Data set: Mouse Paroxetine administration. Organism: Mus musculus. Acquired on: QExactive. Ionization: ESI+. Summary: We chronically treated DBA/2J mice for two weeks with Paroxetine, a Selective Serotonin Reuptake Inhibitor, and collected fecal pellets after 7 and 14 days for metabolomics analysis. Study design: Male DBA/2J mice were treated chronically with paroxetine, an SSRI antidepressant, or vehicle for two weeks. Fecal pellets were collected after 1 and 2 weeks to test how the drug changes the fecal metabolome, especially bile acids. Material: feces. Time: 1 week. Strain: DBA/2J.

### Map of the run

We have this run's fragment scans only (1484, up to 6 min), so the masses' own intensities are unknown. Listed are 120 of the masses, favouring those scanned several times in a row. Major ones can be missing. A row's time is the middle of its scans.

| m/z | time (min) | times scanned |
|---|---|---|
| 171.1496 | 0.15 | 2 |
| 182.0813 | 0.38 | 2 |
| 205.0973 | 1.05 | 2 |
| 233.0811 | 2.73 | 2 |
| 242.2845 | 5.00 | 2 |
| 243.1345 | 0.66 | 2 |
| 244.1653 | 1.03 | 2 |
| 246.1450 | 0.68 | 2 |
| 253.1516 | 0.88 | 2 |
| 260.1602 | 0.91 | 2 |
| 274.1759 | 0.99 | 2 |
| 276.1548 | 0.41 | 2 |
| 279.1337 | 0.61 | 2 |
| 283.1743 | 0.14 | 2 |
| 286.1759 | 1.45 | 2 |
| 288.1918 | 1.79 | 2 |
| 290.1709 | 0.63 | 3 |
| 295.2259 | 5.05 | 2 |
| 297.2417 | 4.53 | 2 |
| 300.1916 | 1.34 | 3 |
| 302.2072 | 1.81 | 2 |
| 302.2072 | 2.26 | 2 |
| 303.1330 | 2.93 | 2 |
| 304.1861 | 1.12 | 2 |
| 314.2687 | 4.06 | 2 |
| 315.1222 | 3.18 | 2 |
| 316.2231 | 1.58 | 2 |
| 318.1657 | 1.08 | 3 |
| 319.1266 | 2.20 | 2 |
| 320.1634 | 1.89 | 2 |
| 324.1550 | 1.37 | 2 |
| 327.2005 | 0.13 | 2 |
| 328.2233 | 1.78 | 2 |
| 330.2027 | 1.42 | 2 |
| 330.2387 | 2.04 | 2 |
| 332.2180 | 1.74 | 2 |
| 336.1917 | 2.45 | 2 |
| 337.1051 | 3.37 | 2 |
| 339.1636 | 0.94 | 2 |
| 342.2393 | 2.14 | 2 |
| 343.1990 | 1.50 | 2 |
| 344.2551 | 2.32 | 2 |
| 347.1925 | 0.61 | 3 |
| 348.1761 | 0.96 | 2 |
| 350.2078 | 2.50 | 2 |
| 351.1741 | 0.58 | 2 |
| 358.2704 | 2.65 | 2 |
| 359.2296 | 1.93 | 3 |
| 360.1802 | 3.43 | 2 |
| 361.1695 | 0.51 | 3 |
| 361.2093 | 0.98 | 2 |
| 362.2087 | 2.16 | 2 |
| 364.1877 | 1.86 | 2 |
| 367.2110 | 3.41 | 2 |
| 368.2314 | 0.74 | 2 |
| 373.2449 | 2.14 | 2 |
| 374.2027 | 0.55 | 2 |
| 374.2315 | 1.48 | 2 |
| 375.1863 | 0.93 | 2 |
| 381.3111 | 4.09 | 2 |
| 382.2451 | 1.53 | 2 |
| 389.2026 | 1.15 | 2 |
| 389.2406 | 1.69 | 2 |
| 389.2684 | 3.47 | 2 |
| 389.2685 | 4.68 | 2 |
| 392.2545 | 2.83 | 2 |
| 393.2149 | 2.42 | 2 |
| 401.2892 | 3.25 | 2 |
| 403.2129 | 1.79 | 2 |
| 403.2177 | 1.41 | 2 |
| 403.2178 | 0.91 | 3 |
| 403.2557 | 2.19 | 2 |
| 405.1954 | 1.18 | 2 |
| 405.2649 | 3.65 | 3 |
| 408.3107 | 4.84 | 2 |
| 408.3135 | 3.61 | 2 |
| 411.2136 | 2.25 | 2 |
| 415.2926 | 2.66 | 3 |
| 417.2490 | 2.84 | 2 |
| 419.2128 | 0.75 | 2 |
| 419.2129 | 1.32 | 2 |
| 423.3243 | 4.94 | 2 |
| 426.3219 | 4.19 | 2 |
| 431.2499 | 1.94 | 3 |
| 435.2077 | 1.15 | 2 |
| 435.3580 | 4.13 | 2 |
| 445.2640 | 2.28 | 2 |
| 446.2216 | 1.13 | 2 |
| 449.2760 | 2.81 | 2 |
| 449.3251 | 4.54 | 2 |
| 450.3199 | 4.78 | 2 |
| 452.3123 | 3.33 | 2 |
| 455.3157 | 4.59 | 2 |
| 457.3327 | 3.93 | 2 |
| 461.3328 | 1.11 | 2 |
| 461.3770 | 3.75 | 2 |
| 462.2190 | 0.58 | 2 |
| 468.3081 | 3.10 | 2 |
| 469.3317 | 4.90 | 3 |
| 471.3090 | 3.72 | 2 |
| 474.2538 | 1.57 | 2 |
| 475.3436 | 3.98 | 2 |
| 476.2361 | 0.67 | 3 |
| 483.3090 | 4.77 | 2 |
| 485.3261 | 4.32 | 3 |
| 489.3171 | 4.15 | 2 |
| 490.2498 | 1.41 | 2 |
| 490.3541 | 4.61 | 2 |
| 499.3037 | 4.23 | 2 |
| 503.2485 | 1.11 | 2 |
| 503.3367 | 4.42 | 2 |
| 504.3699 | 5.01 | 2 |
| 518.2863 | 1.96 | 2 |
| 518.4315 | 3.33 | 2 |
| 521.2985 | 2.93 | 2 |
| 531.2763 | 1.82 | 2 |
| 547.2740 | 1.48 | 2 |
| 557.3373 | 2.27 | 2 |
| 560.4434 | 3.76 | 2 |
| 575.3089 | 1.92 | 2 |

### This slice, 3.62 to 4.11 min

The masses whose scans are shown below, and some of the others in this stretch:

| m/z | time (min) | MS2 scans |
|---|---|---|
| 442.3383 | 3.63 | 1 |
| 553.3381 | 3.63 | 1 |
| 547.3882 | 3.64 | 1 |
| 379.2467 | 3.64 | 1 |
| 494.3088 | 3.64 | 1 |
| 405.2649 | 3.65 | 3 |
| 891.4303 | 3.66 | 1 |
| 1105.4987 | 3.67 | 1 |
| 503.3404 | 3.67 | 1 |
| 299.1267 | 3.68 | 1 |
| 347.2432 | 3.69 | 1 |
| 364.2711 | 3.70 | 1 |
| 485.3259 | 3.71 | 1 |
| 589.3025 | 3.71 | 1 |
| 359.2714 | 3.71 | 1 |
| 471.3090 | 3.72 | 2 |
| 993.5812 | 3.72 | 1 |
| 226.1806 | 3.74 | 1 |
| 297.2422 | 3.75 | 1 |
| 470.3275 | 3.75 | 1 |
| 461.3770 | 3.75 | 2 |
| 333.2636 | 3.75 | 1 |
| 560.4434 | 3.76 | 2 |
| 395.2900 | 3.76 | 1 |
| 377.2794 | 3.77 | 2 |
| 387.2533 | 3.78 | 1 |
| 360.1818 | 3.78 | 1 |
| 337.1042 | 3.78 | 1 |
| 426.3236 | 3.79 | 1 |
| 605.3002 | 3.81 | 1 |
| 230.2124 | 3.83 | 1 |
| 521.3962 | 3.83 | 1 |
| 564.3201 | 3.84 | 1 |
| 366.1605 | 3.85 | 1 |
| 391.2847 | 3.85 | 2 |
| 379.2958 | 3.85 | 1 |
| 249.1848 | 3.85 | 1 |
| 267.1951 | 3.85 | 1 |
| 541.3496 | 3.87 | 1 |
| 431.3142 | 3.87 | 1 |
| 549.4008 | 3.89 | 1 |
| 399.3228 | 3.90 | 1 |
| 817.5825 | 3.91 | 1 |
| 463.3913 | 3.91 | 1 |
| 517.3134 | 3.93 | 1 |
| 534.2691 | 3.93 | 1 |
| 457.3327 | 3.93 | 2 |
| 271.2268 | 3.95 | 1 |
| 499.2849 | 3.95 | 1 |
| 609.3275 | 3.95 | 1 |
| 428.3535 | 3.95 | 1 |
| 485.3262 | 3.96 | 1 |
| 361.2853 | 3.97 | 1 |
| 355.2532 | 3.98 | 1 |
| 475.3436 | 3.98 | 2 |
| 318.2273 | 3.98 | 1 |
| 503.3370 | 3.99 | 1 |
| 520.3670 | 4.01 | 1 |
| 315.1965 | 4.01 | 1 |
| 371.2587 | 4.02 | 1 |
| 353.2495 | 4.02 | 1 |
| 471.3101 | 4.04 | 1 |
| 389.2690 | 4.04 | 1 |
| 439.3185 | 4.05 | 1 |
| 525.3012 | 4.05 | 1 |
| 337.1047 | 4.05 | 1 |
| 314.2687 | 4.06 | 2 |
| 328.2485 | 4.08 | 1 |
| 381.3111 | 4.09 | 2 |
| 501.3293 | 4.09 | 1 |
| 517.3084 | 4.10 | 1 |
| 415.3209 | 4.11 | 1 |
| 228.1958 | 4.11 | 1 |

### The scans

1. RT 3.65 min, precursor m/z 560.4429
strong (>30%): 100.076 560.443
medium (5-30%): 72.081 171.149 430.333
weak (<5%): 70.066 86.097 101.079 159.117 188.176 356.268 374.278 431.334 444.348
C33H58N3O4+; most likely C33H57N3O4 as [M+H]+. No structure assigned. Class: Steroids and steroid derivatives.
Chance of each structure for C33H57N3O4 [M+H]+:
  CC(=O)NCCCCNCCCNC(=O)CCC(C)C1CCC2C3C(=O)CC4CC(O)CCC4(C)C3CCC12C (in silico): 0.08
  CC(=O)NCCCCNCCCNC(=O)CCC(C)C1CCC2C3CCC4CC(O)CCC4(C)C3CC(=O)C12C (in silico): 0.05
  CC(=O)NCCCNCCCCNC(=O)CCC(C)C1CCC2C3C(=O)CC4CC(O)CCC4(C)C3CCC12C (in silico): 0.04
  something else: 0.83
Peak formulas, by exact mass:
  560.443: C33H58N3O4+ precursor
  430.333: C27H44NO3+ (C6H14N2O lost)
  188.176: C9H22N3O+
  171.149: C9H19N2O+
  100.076: C5H10NO+
  86.097: C5H12N+
  72.081: C4H10N+
  70.066: C4H8N+

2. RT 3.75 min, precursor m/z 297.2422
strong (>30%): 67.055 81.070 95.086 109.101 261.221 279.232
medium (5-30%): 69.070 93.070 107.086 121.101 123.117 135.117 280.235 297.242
The ion is C18H33O3+.
Peak formulas, by exact mass:
  297.242: C18H33O3+ precursor
  279.232: C18H31O2+ (H2O lost)
  261.221: C18H29O+ (2 H2O lost)
  135.117: C10H15+ (C8H18O3 lost)
  123.117: C9H15+ (C9H18O3 lost)
  121.101: C9H13+ (C9H20O3 lost)
  109.101: C8H13+ (C10H20O3 lost)
  107.086: C8H11+ (C10H22O3 lost)
  95.086: C7H11+
  93.070: C7H9+
  81.070: C6H9+
  69.070: C5H9+
  67.055: C5H7+

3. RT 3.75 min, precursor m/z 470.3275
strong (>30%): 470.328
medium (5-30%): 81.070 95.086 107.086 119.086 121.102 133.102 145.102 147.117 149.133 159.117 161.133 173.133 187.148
The ion is C29H44NO4+.
Peak formulas, by exact mass:
  470.328: C29H44NO4+ precursor
  187.148: C14H19+
  173.133: C13H17+
  161.133: C12H17+
  159.117: C12H15+
  149.133: C11H17+
  147.117: C11H15+
  145.102: C11H13+
  133.102: C10H13+
  121.102: C9H13+
  119.086: C9H11+
  107.086: C8H11+
  95.086: C7H11+
  81.070: C6H9+

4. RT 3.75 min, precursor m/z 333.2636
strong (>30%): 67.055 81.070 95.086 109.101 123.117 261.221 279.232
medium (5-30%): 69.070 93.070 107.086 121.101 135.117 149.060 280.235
Level 3: related to the [M+H]+ ion of 13,14-dihydro Prostaglandin F1-alpha, CCCCCC(O)CCC1C(O)CC(O)C1CCCCCCC(=O)O, with -C2H2 (-26.0157 Da). Formula C18H36O5, [M+H]+. Probably C2H2 fewer; the site is not known. The link is tentative.
Peak formulas, by exact mass:
  279.232: C18H31O2+ (3 H2O lost)
  261.221: C18H29O+
  135.117: C10H15+
  123.117: C9H15+
  121.101: C9H13+
  109.101: C8H13+
  107.086: C8H11+
  95.086: C7H11+
  93.070: C7H9+
  81.070: C6H9+
  69.070: C5H9+
  67.055: C5H7+

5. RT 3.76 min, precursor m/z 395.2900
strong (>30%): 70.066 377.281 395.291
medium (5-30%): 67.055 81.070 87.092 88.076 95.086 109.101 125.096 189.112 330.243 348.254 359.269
The ion is C22H39N2O4+.
Peak formulas, by exact mass:
  395.291: C22H39N2O4+ precursor
  377.281: C22H37N2O3+ (H2O lost)
  359.269: C22H35N2O2+ (2 H2O lost)
  348.254: C21H34NO3+ (CH5NO lost)
  330.243: C21H32NO2+
  189.112: C9H17O4+
  125.096: C8H13O+
  109.101: C8H13+
  95.086: C7H11+
  88.076: C4H10NO+
  87.092: C4H11N2+
  81.070: C6H9+
  70.066: C4H8N+
  67.055: C5H7+

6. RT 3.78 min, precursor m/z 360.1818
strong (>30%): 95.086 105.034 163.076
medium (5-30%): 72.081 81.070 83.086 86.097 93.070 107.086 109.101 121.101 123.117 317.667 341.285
C20H26NO5+; most likely C20H22O5 as [M+NH4]+. No structure assigned. Class: Benzene and substituted derivatives. A better scan would help confirm this.
Chance of each structure for C20H22O5 [M+NH4]+:
  Di(propylene glycol) dibenzoate, CC(COCC(C)OC(=O)c1ccccc1)OC(=O)c1ccccc1: 0.28
  2-(2-benzoyloxypropoxy)propyl benzoate, CC(COC(=O)c1ccccc1)OCC(C)OC(=O)c1ccccc1: 0.12
  2-(1-benzoyloxypropan-2-yloxy)propyl benzoate, CC(COC(=O)c1ccccc1)OC(C)COC(=O)c1ccccc1: 0.05
  3-(3-benzoyloxypropoxy)propyl benzoate, O=C(OCCCOCCCOC(=O)c1ccccc1)c1ccccc1: 0.04
  something else: 0.51
Peak formulas, by exact mass:
  163.076: C10H11O2+ (C10H15NO3 lost)
  123.117: C9H15+
  121.101: C9H13+
  109.101: C8H13+
  107.086: C8H11+
  105.034: C7H5O+
  95.086: C7H11+
  93.070: C7H9+
  83.086: C6H11+
  81.070: C6H9+

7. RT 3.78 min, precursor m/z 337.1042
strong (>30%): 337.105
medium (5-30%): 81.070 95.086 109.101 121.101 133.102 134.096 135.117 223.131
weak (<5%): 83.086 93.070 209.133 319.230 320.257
Ion formula probably C18H18NaO5+.
Peak formulas, by exact mass:
  337.105: C18H18NaO5+ precursor
  209.133: C16H17+ (C2HNaO5 lost)
  135.117: C10H15+
  133.102: C10H13+
  121.101: C9H13+
  109.101: C8H13+
  95.086: C7H11+
  93.070: C7H9+
  83.086: C6H11+
  81.070: C6H9+

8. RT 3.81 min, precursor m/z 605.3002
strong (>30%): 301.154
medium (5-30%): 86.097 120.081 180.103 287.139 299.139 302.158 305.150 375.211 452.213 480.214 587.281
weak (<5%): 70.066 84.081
Small ions: 86.097 C5H12N+. No formula scored well. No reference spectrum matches.

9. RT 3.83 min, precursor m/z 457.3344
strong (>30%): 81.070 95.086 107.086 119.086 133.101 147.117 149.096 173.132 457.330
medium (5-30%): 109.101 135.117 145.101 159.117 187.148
Small ions: 173.132 C13H17+, 159.117 C12H15+, 149.096 C10H13O+, 147.117 C11H15+, 145.101 C11H13+, 135.117 C10H15+, 133.101 C10H13+, 119.086 C9H11+, 109.101 C8H13+, 107.086 C8H11+, 95.086 C7H11+, 81.070 C6H9+. No formula scored well. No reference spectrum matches.

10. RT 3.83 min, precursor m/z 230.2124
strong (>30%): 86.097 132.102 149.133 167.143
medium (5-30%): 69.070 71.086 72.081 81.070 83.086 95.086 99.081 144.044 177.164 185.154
C13H28NO2+; most likely C13H27NO2 as [M+H]+. No structure assigned.
Peak formulas, by exact mass:
  185.154: C11H21O2+ (C2H7N lost)
  177.164: C13H21+ (2 H2O + NH3 lost)
  167.143: C11H19O+
  149.133: C11H17+
  132.102: C6H14NO2+ (C7H14 lost)
  99.081: C6H11O+ (C7H17NO lost)
  95.086: C7H11+
  86.097: C5H12N+ (C8H16O2 lost)
  83.086: C6H11+ (C7H17NO2 lost)
  81.070: C6H9+
  72.081: C4H10N+ (C9H18O2 lost)
  71.086: C5H11+ (C8H17NO2 lost)
  69.070: C5H9+ (C8H19NO2 lost)

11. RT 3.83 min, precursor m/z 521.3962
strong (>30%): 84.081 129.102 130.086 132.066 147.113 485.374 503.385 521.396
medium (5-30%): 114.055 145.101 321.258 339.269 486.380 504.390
C30H53N2O5+; most likely C30H52N2O5 as [M+H]+. No structure assigned. Class: Steroids and steroid derivatives.
Peak formulas, by exact mass:
  521.396: C30H53N2O5+ precursor
  503.385: C30H51N2O4+ (H2O lost)
  485.374: C30H49N2O3+ (2 H2O lost)
  147.113: C6H15N2O2+
  145.101: C11H13+
  132.066: C5H10NO3+
  130.086: C6H12NO2+
  114.055: C5H8NO2+
  84.081: C5H10N+

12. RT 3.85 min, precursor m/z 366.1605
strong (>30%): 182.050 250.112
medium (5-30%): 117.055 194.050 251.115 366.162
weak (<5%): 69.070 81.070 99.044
C16H24N5O3S+; most likely C16H23N5O3S as [M+H]+. No structure assigned. Class: Purine nucleosides.
Chance of each structure for C16H23N5O3S [M+H]+:
  CSc1nc(NCC=C(C)C)c2ncn(C3CC(O)C(CO)O3)c2n1 (in silico): 0.19
  something else: 0.81
Peak formulas, by exact mass:
  366.162: C16H24N5O3S+ precursor
  250.112: C11H16N5S+ (C5H8O3 lost)
  194.050: C7H8N5S+ (C9H16O3 lost)
  182.050: C6H8N5S+ (C10H16O3 lost)
  117.055: C5H9O3+

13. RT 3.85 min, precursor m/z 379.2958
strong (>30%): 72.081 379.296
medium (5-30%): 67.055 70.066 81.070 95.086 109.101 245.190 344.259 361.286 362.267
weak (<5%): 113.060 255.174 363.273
C22H39N2O3+; most likely C22H38N2O3 as [M+H]+. No structure assigned.
Peak formulas, by exact mass:
  379.296: C22H39N2O3+ precursor
  361.286: C22H37N2O2+ (H2O lost)
  344.259: C22H34NO2+ (H2O + NH3 lost)
  245.190: C17H25O+ (C5H14N2O2 lost)
  113.060: C6H9O2+
  109.101: C8H13+
  95.086: C7H11+
  81.070: C6H9+
  72.081: C4H10N+
  70.066: C4H8N+
  67.055: C5H7+

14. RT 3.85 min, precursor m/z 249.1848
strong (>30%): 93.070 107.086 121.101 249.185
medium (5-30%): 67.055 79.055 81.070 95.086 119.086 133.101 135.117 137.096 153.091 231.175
The ion is C16H25O2+.
Peak formulas, by exact mass:
  249.185: C16H25O2+ precursor
  231.175: C16H23O+ (H2O lost)
  153.091: C9H13O2+ (C7H12 lost)
  137.096: C9H13O+ (C7H12O lost)
  135.117: C10H15+ (C6H10O2 lost)
  133.101: C10H13+ (C6H12O2 lost)
  121.101: C9H13+ (C7H12O2 lost)
  119.086: C9H11+ (C7H14O2 lost)
  107.086: C8H11+ (C8H14O2 lost)
  95.086: C7H11+ (C9H14O2 lost)
  93.070: C7H9+ (C9H16O2 lost)
  81.070: C6H9+ (C10H16O2 lost)
  79.055: C6H7+ (C10H18O2 lost)
  67.055: C5H7+ (C11H18O2 lost)

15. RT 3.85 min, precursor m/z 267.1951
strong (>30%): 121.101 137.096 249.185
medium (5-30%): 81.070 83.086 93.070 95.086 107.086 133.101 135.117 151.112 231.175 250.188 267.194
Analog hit: FA 18:2;O3 | [M+H-2H2O]+ | delta -26.0157 | -C2H2. That gives C16H27O3+. The formula is firmer than the structure.
Peak formulas, by exact mass:
  267.194: C16H27O3+ precursor
  249.185: C16H25O2+ (H2O lost)
  231.175: C16H23O+ (2 H2O lost)
  151.112: C10H15O+ (C6H12O2 lost)
  137.096: C9H13O+ (C7H14O2 lost)
  135.117: C10H15+ (C6H12O3 lost)
  133.101: C10H13+ (C6H14O3 lost)
  121.101: C9H13+ (C7H14O3 lost)
  107.086: C8H11+ (C8H16O3 lost)
  95.086: C7H11+ (C9H16O3 lost)
  93.070: C7H9+ (C9H18O3 lost)
  83.086: C6H11+ (C10H16O3 lost)
  81.070: C6H9+ (C10H18O3 lost)

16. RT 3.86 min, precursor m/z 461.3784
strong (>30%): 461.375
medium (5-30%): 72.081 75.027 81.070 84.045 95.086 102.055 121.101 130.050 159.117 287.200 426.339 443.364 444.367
Small ions: 159.117 C12H15+, 130.050 C5H8NO3+, 121.101 C9H13+, 102.055 C4H8NO2+, 95.086 C7H11+, 84.045 C4H6NO+, 81.070 C6H9+, 72.081 C4H10N+. No formula scored well. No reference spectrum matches.

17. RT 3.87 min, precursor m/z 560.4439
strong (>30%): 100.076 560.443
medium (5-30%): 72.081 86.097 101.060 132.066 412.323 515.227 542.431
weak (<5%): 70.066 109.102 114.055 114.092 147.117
Ion formula probably C33H58N3O4+.
Peak formulas, by exact mass:
  560.443: C33H58N3O4+ precursor
  542.431: C33H56N3O3+ (H2O lost)
  412.323: C27H42NO2+ (C6H16N2O2 lost)
  132.066: C5H10NO3+
  114.092: C6H12NO+
  101.060: C5H9O2+
  100.076: C5H10NO+
  86.097: C5H12N+
  72.081: C4H10N+

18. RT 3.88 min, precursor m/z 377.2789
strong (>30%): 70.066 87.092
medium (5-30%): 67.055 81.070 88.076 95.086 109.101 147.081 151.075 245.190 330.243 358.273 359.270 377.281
The ion is C22H37N2O3+.
Peak formulas, by exact mass:
  377.281: C22H37N2O3+ precursor
  359.270: C22H35N2O2+ (H2O lost)
  330.243: C21H32NO2+ (CH5NO lost)
  245.190: C17H25O+ (C5H12N2O2 lost)
  151.075: C9H11O2+
  147.081: C10H11O+
  109.101: C8H13+
  95.086: C7H11+
  88.076: C4H10NO+
  87.092: C4H11N2+
  81.070: C6H9+
  70.066: C4H8N+
  67.055: C5H7+

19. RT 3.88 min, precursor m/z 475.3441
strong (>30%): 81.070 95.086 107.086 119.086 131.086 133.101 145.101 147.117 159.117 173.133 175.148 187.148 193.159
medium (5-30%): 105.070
Small ions: 173.133 C13H17+, 159.117 C12H15+, 147.117 C11H15+, 145.101 C11H13+, 133.101 C10H13+, 131.086 C10H11+, 119.086 C9H11+, 107.086 C8H11+, 105.070 C8H9+, 95.086 C7H11+, 81.070 C6H9+. No formula scored well. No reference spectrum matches.

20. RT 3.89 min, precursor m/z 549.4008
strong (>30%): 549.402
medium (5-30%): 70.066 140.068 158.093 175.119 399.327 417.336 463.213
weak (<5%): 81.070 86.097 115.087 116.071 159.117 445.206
[M+H]+ of C30H52N4O5; probably Arg-UDCA, CC(CCC(=O)NC(CCCNC(=N)N)C(=O)O)C1CCC2C3C(O)CC4CC(O)CCC4(C)C3CCC12C or a near isomer. Class: Steroids and steroid derivatives.
Peak formulas, by exact mass:
  549.402: C30H53N4O5+ precursor
  417.336: C27H45O3+ (C3H8N4O2 lost)
  399.327: C27H43O2+ (C3H10N4O3 lost)
  175.119: C6H15N4O2+
  159.117: C12H15+
  158.093: C6H12N3O2+
  116.071: C5H10NO2+
  115.087: C5H11N2O+
  86.097: C5H12N+
  81.070: C6H9+
  70.066: C4H8N+

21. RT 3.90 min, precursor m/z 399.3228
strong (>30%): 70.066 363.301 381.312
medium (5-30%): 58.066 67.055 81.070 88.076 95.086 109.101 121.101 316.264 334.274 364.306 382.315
The ion is C22H43N2O4+.
Peak formulas, by exact mass:
  381.312: C22H41N2O3+ (H2O lost)
  363.301: C22H39N2O2+ (2 H2O lost)
  334.274: C21H36NO2+
  316.264: C21H34NO+
  121.101: C9H13+
  109.101: C8H13+
  95.086: C7H11+
  88.076: C4H10NO+
  81.070: C6H9+
  70.066: C4H8N+
  67.055: C5H7+
  58.066: C3H8N+

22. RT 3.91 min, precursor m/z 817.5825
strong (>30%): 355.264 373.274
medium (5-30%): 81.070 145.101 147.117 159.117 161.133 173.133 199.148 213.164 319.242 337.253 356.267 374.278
The ion is C48H81O10+. Class: Steroids and steroid derivatives.
Peak formulas, by exact mass:
  373.274: C24H37O3+
  355.264: C24H35O2+
  337.253: C24H33O+
  319.242: C24H31+
  213.164: C16H21+
  199.148: C15H19+
  173.133: C13H17+
  161.133: C12H17+
  159.117: C12H15+
  147.117: C11H15+
  145.101: C11H13+
  81.070: C6H9+

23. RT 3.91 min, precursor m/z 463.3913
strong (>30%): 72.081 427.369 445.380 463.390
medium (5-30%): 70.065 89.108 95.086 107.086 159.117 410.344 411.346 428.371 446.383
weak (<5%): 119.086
C28H51N2O3+; most likely C28H50N2O3 as [M+H]+. No structure assigned. Class: Steroids and steroid derivatives.
Peak formulas, by exact mass:
  463.390: C28H51N2O3+ precursor
  445.380: C28H49N2O2+ (H2O lost)
  427.369: C28H47N2O+ (2 H2O lost)
  410.344: C28H44NO+ (2 H2O + NH3 lost)
  159.117: C12H15+
  119.086: C9H11+
  107.086: C8H11+
  95.086: C7H11+
  89.108: C4H13N2+
  72.081: C4H10N+
  70.065: C4H8N+

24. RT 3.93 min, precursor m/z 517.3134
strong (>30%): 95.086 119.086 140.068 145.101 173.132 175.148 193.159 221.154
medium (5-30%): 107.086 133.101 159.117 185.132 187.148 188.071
Ion formula probably C30H45O7+.
Peak formulas, by exact mass:
  221.154: C14H21O2+
  193.159: C13H21O+
  187.148: C14H19+
  185.132: C14H17+
  175.148: C13H19+
  173.132: C13H17+
  159.117: C12H15+
  145.101: C11H13+
  133.101: C10H13+
  119.086: C9H11+
  107.086: C8H11+
  95.086: C7H11+

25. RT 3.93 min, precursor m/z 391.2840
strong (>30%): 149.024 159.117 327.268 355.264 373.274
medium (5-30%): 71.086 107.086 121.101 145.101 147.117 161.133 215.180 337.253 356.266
The ion is C24H39O4+. Class: Steroids and steroid derivatives.
Peak formulas, by exact mass:
  373.274: C24H37O3+ (H2O lost)
  355.264: C24H35O2+ (2 H2O lost)
  337.253: C24H33O+ (3 H2O lost)
  327.268: C23H35O+ (CH2O2 + H2O lost)
  215.180: C16H23+ (C8H16O4 lost)
  161.133: C12H17+
  159.117: C12H15+
  149.024: C8H5O3+
  147.117: C11H15+
  145.101: C11H13+
  121.101: C9H13+
  107.086: C8H11+
  71.086: C5H11+

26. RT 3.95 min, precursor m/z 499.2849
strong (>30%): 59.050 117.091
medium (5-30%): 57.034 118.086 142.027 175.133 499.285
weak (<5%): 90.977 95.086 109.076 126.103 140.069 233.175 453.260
Small ions: 118.086 C5H12NO2+, 117.091 C6H13O2+, 59.050 C3H7O+, 57.034 C3H5O+. No formula scored well. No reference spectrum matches.

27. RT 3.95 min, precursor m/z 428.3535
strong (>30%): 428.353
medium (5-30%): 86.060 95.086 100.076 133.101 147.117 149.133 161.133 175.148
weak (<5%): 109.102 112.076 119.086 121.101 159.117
Ion formula probably C28H46NO2+. A better scan would help confirm this.
Peak formulas, by exact mass:
  428.353: C28H46NO2+ precursor
  175.148: C13H19+
  161.133: C12H17+
  159.117: C12H15+
  149.133: C11H17+
  147.117: C11H15+
  133.101: C10H13+
  121.101: C9H13+
  119.086: C9H11+
  112.076: C6H10NO+
  109.102: C8H13+
  100.076: C5H10NO+
  95.086: C7H11+
  86.060: C4H8NO+

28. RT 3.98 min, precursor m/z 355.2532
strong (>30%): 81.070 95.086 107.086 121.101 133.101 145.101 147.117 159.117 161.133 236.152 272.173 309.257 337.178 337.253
Small ions: 147.117 C11H15+, 145.101 C11H13+, 133.101 C10H13+, 121.101 C9H13+, 107.086 C8H11+, 95.086 C7H11+, 81.070 C6H9+. No formula scored well. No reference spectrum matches.

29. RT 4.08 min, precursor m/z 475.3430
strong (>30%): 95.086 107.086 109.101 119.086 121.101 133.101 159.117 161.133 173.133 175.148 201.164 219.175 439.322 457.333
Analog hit: ilexgeninA | CC1CCC2(C(=O)O)CCC3(C)C(=CCC4C5(C)CCC(O)C(C)(C(=O)O)C5CCC43C)C2C1(C)O | [M+H]+ | delta -27.9949 | -CO. That gives C29H46O5 ([M+H]+). The link is tentative.
Peak formulas, by exact mass:
  457.333: C29H45O4+ (H2O lost)
  439.322: C29H43O3+ (2 H2O lost)
  219.175: C15H23O+
  201.164: C15H21+
  175.148: C13H19+
  173.133: C13H17+
  161.133: C12H17+
  159.117: C12H15+
  133.101: C10H13+
  121.101: C9H13+
  119.086: C9H11+
  109.101: C8H13+
  107.086: C8H11+
  95.086: C7H11+

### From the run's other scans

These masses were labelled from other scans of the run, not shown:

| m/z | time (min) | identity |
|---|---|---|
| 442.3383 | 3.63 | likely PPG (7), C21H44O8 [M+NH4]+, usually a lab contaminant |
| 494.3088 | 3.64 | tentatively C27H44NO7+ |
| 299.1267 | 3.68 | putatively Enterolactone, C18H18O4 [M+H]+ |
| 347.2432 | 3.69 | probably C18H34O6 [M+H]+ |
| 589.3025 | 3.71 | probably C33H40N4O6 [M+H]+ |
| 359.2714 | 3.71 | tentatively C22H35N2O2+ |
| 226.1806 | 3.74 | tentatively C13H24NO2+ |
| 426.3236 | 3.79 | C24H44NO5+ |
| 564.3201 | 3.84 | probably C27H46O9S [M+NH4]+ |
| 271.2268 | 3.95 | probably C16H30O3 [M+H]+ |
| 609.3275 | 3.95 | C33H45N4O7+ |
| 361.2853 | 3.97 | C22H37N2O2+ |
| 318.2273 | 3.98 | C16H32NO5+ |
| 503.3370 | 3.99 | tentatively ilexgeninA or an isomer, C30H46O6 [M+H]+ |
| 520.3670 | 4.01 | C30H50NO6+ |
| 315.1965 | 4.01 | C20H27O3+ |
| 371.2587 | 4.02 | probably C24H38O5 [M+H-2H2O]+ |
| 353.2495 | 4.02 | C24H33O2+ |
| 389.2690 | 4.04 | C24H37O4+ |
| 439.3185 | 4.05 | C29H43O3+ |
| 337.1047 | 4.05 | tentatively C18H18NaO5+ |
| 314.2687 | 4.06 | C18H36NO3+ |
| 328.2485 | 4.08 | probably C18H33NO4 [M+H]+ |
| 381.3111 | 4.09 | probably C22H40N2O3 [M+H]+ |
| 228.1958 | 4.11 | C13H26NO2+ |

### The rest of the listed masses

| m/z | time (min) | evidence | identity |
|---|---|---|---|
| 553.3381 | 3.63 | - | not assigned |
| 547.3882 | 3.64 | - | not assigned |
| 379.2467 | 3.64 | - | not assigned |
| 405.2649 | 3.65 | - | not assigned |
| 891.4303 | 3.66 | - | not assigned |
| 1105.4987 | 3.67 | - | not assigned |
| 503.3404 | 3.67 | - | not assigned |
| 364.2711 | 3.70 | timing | probably [M+NH4]+ of the molecule that gives 347.2432 (C18H34O6) |
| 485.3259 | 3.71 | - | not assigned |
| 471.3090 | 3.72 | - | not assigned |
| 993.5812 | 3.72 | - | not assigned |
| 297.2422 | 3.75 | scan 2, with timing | probably [M+H-2H2O]+ of the molecule that gives 333.2636 (C18H36O5) |
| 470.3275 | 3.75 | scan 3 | C29H44NO4+ |
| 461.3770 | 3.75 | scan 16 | not assigned |
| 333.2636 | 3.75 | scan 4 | probably C18H36O5 [M+H]+ |
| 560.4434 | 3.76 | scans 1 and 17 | probably C33H57N3O4 [M+H]+ |
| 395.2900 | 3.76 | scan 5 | C22H39N2O4+ |
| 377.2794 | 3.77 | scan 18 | C22H37N2O3+ |
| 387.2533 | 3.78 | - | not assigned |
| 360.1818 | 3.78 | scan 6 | probably C20H22O5 [M+NH4]+ |
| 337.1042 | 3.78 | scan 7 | tentatively C18H18NaO5+ |
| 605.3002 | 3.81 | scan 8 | not assigned |
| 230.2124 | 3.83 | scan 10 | probably C13H27NO2 [M+H]+ |
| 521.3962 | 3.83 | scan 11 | probably C30H52N2O5 [M+H]+ |
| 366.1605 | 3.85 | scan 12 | probably C16H23N5O3S [M+H]+ |
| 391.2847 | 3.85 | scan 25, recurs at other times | C24H39O4+ (perhaps background, or a peak's tail) |
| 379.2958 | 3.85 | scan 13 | probably C22H38N2O3 [M+H]+ |
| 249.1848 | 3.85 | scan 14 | C16H25O2+ |
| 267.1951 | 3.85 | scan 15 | C16H27O3+ |
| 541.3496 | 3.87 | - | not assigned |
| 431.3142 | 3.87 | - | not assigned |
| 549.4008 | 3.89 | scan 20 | likely Arg-UDCA or an isomer, C30H52N4O5 [M+H]+ |
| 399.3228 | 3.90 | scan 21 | C22H43N2O4+ |
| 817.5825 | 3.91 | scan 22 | C48H81O10+ |
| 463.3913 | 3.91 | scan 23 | probably C28H50N2O3 [M+H]+ |
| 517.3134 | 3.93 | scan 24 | tentatively C30H45O7+ |
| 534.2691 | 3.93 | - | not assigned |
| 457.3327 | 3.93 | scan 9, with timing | probably [M+H-H2O]+ of the molecule that gives 475.3436 (C29H46O5) |
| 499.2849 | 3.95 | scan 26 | not assigned |
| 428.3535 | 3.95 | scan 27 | tentatively C28H46NO2+ |
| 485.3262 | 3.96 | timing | probably [M+H-H2O]+ of the molecule that gives 503.3370 (tentatively ilexgeninA or an isomer) |
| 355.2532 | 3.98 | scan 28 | not assigned |
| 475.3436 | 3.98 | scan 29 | probably C29H46O5 [M+H]+ |
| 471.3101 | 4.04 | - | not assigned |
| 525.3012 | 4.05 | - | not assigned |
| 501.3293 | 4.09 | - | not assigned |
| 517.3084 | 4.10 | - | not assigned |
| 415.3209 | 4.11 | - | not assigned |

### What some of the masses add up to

- At 3.69 min, 2 masses probably come from one molecule, C18H34O6: 347.2432 [M+H]+ and 364.2711 [M+NH4]+.
- At 3.75 min, 2 masses probably come from one molecule, C18H36O5: 333.2636 [M+H]+ and 297.2422 [M+H-2H2O]+.
- At 3.98 min, 2 masses probably come from one molecule, C29H46O5: 475.3436 [M+H]+ and 457.3327 [M+H-H2O]+.
- At 3.99 min, 2 masses probably come from one molecule, tentatively ilexgeninA or an isomer (C30H46O6): 503.3370 [M+H]+ and 485.3262 [M+H-H2O]+.